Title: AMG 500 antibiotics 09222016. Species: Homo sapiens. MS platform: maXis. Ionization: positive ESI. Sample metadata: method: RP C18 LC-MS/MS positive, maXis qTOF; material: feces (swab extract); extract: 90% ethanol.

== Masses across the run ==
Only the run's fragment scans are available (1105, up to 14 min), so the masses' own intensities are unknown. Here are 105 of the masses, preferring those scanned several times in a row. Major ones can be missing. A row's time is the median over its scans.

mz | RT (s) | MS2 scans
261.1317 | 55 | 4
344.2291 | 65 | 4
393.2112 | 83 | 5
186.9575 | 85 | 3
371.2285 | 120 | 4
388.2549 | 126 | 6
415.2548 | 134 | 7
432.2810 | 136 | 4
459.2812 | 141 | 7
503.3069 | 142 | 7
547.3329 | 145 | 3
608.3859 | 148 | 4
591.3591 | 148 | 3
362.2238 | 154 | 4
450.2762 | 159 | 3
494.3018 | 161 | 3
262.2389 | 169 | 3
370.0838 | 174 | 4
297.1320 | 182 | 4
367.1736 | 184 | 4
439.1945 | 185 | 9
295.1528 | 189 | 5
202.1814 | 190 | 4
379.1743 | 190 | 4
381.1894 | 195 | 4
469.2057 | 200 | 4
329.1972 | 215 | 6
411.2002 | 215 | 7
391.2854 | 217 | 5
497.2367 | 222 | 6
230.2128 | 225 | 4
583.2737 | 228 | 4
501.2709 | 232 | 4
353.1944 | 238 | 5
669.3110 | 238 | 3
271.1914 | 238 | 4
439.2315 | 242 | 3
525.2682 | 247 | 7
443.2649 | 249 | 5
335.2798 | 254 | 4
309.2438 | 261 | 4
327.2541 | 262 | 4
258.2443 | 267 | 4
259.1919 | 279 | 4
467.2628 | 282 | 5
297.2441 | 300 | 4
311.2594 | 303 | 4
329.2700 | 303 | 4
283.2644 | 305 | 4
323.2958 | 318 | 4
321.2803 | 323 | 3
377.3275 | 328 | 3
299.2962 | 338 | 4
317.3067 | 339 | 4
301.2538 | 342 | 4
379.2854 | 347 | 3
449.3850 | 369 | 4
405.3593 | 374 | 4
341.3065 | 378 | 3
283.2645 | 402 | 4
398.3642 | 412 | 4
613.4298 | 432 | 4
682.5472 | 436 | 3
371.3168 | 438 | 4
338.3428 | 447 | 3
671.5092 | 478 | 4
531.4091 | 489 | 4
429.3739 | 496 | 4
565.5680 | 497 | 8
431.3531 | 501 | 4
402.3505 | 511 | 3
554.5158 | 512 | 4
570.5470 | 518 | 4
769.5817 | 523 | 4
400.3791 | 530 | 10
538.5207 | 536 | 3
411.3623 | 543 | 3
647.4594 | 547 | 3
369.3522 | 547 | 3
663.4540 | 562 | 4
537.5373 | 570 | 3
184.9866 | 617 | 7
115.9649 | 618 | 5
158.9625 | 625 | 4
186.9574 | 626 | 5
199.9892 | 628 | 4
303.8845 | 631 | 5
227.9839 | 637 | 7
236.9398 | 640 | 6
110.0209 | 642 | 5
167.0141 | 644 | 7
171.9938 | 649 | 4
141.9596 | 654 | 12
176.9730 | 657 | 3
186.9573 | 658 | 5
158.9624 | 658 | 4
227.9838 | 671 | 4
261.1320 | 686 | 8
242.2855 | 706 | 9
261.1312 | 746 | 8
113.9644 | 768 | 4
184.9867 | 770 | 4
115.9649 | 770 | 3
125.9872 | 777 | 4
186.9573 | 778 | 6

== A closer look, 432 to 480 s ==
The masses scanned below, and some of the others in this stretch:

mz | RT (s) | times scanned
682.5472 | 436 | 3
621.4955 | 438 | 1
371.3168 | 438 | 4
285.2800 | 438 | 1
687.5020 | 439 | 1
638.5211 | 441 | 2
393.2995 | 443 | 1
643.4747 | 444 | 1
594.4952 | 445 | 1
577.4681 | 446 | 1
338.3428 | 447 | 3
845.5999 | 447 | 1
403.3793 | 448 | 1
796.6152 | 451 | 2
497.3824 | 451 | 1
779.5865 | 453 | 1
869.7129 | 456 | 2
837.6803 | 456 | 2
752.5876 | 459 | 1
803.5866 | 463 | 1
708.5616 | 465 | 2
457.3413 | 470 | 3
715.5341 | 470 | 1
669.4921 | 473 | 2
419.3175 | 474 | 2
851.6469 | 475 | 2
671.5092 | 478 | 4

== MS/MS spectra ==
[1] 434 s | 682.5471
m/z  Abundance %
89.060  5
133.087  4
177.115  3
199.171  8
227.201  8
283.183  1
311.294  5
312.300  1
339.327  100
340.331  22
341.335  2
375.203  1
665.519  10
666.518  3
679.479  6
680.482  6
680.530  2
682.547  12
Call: Ion C36H76NO10+, likely [M+NH4]+ of C36H72O10; structure open. (p = 0.85).
Assigned peaks:
  682.547 C36H76NO10+ precursor
  339.327 C22H43O2+
  227.201 C14H27O2+
  199.171 C12H23O2+
Candidates for C36H72O10 [M+NH4]+, with the chance of each:
  CCCCCCCCCCCCCCCCCCCC(=O)OCCOCCOCCOCCOCCOCCOCCOCCO (in silico), p=0.18
  CCCCCCCCC=CCCCCCCCCOCCOCCOCCOCCOCCOCCOCCOCCOCCO, p=0.05
  something else, p=0.77

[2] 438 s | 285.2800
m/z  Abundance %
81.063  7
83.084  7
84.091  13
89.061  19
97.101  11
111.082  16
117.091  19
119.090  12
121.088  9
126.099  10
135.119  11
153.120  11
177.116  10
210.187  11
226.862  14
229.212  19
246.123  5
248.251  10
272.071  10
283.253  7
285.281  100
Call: The ion is C18H37O2+. A better scan would help confirm this.

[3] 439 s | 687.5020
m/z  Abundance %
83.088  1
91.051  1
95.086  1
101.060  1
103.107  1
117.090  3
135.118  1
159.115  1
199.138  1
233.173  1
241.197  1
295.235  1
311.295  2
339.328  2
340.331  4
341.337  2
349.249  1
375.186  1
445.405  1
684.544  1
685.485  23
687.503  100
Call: Comes out with scan 1, and the two masses fit one molecule, C36H72O10, as [M+NH4]+ there and [M+Na]+ here. The ion is then C36H72NaO10+.

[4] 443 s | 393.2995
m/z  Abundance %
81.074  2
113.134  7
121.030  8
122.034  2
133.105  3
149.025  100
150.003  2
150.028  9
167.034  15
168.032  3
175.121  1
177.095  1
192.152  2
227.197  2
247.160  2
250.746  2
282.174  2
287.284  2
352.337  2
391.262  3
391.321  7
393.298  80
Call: Ion formula probably C22H42NaO4+. A better scan would help confirm this.

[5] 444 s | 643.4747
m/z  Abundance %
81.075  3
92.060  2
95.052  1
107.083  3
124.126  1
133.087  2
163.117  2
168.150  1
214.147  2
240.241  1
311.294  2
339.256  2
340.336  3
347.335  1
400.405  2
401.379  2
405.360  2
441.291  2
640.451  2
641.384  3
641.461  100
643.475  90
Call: The ion is C34H68NaO9+. This ion alone may not settle the call.

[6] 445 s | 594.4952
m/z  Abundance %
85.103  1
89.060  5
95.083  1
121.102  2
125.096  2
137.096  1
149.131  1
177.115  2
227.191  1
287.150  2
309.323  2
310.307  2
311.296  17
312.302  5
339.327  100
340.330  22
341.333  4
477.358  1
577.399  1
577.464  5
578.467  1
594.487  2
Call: Ion C32H68NO8+, likely [M+NH4]+ of C32H64O8; structure open. Some main peaks are unassigned, so the spectrum may be mixed.

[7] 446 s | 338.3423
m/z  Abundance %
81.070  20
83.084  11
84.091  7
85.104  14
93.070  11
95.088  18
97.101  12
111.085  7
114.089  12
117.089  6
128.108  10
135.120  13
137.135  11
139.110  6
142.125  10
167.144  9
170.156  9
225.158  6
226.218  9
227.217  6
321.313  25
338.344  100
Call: The ion is C22H44NO+.

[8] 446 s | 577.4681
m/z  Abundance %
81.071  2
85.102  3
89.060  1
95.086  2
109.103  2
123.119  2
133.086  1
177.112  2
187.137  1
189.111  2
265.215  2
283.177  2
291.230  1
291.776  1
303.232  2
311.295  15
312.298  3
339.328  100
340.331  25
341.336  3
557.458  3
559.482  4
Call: Comes out with scan 6, and together they fit one molecule, C32H64O8, as [M+NH4]+ there and [M+H]+ here. So this ion is probably C32H65O8+.
Assigned peaks:
  339.328 C22H43O2+
  311.295 C20H39O2+
Candidates for C32H64O8 [M+H]+, with the chance of each:
  CCCCCCCCCCCCCCCCCCCC(=O)OCCOCCOCCOCCOCCOCCO (in silico), p=0.13
  something else, p=0.87

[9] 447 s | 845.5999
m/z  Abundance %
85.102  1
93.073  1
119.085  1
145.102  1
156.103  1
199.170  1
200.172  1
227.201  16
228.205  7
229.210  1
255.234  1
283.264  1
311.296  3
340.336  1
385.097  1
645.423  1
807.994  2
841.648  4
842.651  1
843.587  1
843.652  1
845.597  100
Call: [M+Na]+ of C44H86O13; a weak lead is CCCCCCCCCCCC(=O)OCCOCCOCCOCCOCCOCCOCCOCCOCCOCCOC(=O)CCCCCCCCCCC or something close to it. (p = 0.64). Class: Glycerolipids.
Assigned peaks:
  845.597 C44H86NaO13+ precursor
  645.423 C32H62NaO11+
  311.296 C20H39O2+
  283.264 C18H35O2+
  227.201 C14H27O2+
  145.102 C11H13+
  119.085 C9H11+

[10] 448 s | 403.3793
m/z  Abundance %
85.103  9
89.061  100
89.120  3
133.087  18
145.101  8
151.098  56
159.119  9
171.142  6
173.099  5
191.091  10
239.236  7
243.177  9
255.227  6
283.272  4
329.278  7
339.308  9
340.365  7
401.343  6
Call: Ion C24H51O4+, likely [M+H]+ of C24H50O4; structure open. A better scan would help confirm this. (p = 0.79).
Assigned peaks:
  151.098 C6H15O4+
Candidates for C24H50O4 [M+H]+, with the chance of each:
  2-[2-(2-octadecoxyethoxy)ethoxy]ethanol, CCCCCCCCCCCCCCCCCCOCCOCCOCCO, p=0.35
  something else, p=0.65

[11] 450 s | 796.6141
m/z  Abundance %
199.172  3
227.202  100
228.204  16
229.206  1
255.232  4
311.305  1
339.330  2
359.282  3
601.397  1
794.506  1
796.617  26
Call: [M+NH4]+ of C42H82O12; a weak lead is CCCCCCCCCCCC(=O)OCCOCCOCCOCCOCCOCCOCCOCCOCCOC(=O)CCCCCCCCCCC or something close to it. (p = 0.58).
Assigned peaks:
  796.617 C42H86NO12+ precursor
  227.202 C14H27O2+

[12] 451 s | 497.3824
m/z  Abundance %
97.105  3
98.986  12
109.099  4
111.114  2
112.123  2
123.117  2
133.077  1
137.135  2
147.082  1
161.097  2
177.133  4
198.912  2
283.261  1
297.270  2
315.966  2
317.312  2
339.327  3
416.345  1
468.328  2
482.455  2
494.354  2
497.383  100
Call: Fragments with one fitting formula: 133.077 C8H9N2+, 123.117 C9H15+.

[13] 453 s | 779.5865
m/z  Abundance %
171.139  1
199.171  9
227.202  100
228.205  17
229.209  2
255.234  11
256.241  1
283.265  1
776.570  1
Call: Elutes with scan 11, and the two masses fit one molecule, C42H82O12, as [M+NH4]+ there and [M+H]+ here. That would make the ion C42H83O12+.
Assigned peaks:
  255.234 C16H31O2+
  227.202 C14H27O2+
  199.171 C12H23O2+

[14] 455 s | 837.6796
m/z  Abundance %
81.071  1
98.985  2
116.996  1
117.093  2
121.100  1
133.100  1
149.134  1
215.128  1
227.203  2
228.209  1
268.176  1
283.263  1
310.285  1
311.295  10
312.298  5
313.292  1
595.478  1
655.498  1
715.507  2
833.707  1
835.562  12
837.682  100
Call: Fragments with one fitting formula: 149.134 C11H17+, 81.071 C6H9+.

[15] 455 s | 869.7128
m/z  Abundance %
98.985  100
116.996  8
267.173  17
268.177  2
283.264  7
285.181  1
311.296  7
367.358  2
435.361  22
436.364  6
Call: Ion formula probably C48H103O8P2+. This ion alone may not settle the call. (p = 0.72).
Assigned peaks:
  435.361 C24H52O4P+
  311.296 C20H39O2+
  283.264 C18H35O2+
  267.173 C12H28O4P+
  98.985 H4O4P+

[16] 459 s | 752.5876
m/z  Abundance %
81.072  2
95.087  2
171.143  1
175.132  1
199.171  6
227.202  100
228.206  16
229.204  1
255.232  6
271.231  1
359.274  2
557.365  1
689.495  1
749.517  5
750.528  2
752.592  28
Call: Ion C40H82NO11+, likely [M+NH4]+ of C40H78O11; structure open. (p = 0.96).
Assigned peaks:
  752.592 C40H82NO11+ precursor
  255.232 C16H31O2+
  227.202 C14H27O2+
  199.171 C12H23O2+

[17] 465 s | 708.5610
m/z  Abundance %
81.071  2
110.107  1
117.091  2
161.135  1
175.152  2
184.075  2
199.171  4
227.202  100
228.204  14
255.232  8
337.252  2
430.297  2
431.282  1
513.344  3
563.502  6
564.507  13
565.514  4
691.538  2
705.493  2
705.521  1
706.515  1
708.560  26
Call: Ion C38H78NO10+, likely [M+NH4]+ of C38H74O10; structure open. A better scan would help confirm this. (p = 0.78).
Assigned peaks:
  708.560 C38H78NO10+ precursor
  227.202 C14H27O2+
Candidates for C38H74O10 [M+NH4]+, with the chance of each:
  CCCCCCCCCCCC(=O)OCCOCCOCCOCCOCCOCCOCCOC(=O)CCCCCCCCCCC, p=0.24
  CCCCCCCCCCCCCCCC(=O)OCCOCCOCCOCCOCCOCCOCCOC(=O)CCCCCCC, p=0.20
  something else, p=0.56

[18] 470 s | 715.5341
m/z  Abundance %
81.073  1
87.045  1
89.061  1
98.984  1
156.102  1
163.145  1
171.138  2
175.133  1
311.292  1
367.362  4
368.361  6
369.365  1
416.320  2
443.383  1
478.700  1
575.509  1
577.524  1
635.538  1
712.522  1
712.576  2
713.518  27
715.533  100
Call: Ion formula probably C38H76NaO10+. This ion alone may not settle the call.

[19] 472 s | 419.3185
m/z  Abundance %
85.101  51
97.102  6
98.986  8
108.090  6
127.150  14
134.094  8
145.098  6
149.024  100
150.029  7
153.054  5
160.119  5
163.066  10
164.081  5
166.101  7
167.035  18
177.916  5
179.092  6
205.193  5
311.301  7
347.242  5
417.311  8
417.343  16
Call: Ion C26H43O4+, likely [M+H]+ of C26H42O4; structure open. A better scan would help confirm this. (p = 0.75).
Assigned peaks:
  167.035 C8H7O4+
  149.024 C8H5O3+
  97.102 C7H13+
  85.101 C6H13+
Candidates for C26H42O4 [M+H]+, with the chance of each:
  Diisononyl phthalate, CC(C)CCCCCCOC(=O)c1ccccc1C(=O)OCCCCCCC(C)C, p=0.15
  Octyl decyl phthalate, CCCCCCCCCCOC(=O)c1ccccc1C(=O)OCCCCCCCC, p=0.05
  Bis(3,5,5-trimethylhexyl) phthalate, CC(CCOC(=O)c1ccccc1C(=O)OCCC(C)CC(C)(C)C)CC(C)(C)C, p=0.04
  bis(3,4,4-trimethylhexyl) benzene-1,2-dicarboxylate, CCC(C)(C)C(C)CCOC(=O)c1ccccc1C(=O)OCCC(C)C(C)(C)CC, p=0.03
  bis(4,5,5-trimethylhexyl) benzene-1,2-dicarboxylate, CC(CCCOC(=O)c1ccccc1C(=O)OCCCC(C)C(C)(C)C)C(C)(C)C, p=0.03
  something else, p=0.70

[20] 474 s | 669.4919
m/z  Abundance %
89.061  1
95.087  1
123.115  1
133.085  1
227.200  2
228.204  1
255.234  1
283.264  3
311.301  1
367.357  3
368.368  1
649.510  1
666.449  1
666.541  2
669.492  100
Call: Ion formula probably C36H70NaO9+. This ion alone may not settle the call.

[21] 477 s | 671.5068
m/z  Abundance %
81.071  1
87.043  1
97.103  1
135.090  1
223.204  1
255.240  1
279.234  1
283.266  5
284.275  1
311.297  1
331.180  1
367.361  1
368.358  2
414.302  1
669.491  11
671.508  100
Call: Fragments with one fitting formula: 97.103 C7H13+, 81.071 C6H9+.

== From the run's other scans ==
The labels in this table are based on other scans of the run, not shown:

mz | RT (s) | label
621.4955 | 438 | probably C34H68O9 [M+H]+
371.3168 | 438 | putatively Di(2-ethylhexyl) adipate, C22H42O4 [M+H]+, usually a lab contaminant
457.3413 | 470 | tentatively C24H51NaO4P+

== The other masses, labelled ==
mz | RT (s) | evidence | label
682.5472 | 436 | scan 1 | probably C36H72O10 [M+NH4]+
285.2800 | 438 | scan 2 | probably C18H37O2+
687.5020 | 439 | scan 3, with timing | probably [M+Na]+ of the molecule that gives 682.5472 (C36H72O10)
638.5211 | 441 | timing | probably [M+NH4]+ of the molecule that gives 621.4955 (C34H68O9)
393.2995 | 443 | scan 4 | tentatively C22H42NaO4+
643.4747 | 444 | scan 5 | probably C34H68NaO9+
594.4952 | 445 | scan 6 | probably C32H64O8 [M+NH4]+ (the spectrum may be mixed)
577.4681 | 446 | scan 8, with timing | probably [M+H]+ of the molecule that gives 594.4952 (C32H64O8)
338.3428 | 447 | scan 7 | probably C22H44NO+
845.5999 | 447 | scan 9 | tentatively CCCCCCCCCCCC(=O)OCCOCCOCCOCCOCCOCCOCCOCCOCCOCCOC(=O)CCCCCCCCCCC or an isomer, C44H86O13 [M+Na]+, usually a lab contaminant
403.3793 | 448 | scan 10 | probably C24H50O4 [M+H]+
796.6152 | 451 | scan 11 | tentatively CCCCCCCCCCCC(=O)OCCOCCOCCOCCOCCOCCOCCOCCOCCOC(=O)CCCCCCCCCCC or an isomer, C42H82O12 [M+NH4]+, usually a lab contaminant
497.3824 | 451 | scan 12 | unknown
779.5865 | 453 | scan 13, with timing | probably [M+H]+ of the molecule that gives 796.6152 (C42H82O12), usually a lab contaminant
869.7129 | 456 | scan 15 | tentatively C48H103O8P2+
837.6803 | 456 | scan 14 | unknown
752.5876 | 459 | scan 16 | probably C40H78O11 [M+NH4]+
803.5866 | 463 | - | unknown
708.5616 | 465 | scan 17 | probably C38H74O10 [M+NH4]+
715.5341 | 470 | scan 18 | tentatively C38H76NaO10+
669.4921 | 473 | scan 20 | tentatively C36H70NaO9+
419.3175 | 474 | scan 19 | probably C26H42O4 [M+H]+
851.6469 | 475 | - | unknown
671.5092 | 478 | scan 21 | unknown

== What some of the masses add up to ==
- At 436 s, 2 masses probably come from one molecule, C36H72O10: 682.5472 [M+NH4]+ and 687.5020 [M+Na]+.
- At 438 s, 2 masses probably come from one molecule, C34H68O9: 621.4955 [M+H]+ and 638.5211 [M+NH4]+.
- At 445 s, 2 masses probably come from one molecule, C32H64O8: 594.4952 [M+NH4]+ and 577.4681 [M+H]+.
- At 451 s, 2 masses probably come from one molecule, tentatively CCCCCCCCCCCC(=O)OCCOCCOCCOCCOCCOCCOCCOCCOCCOC(=O)CCCCCCCCCCC or an isomer (C42H82O12), usually a lab contaminant: 796.6152 [M+NH4]+ and 779.5865 [M+H]+.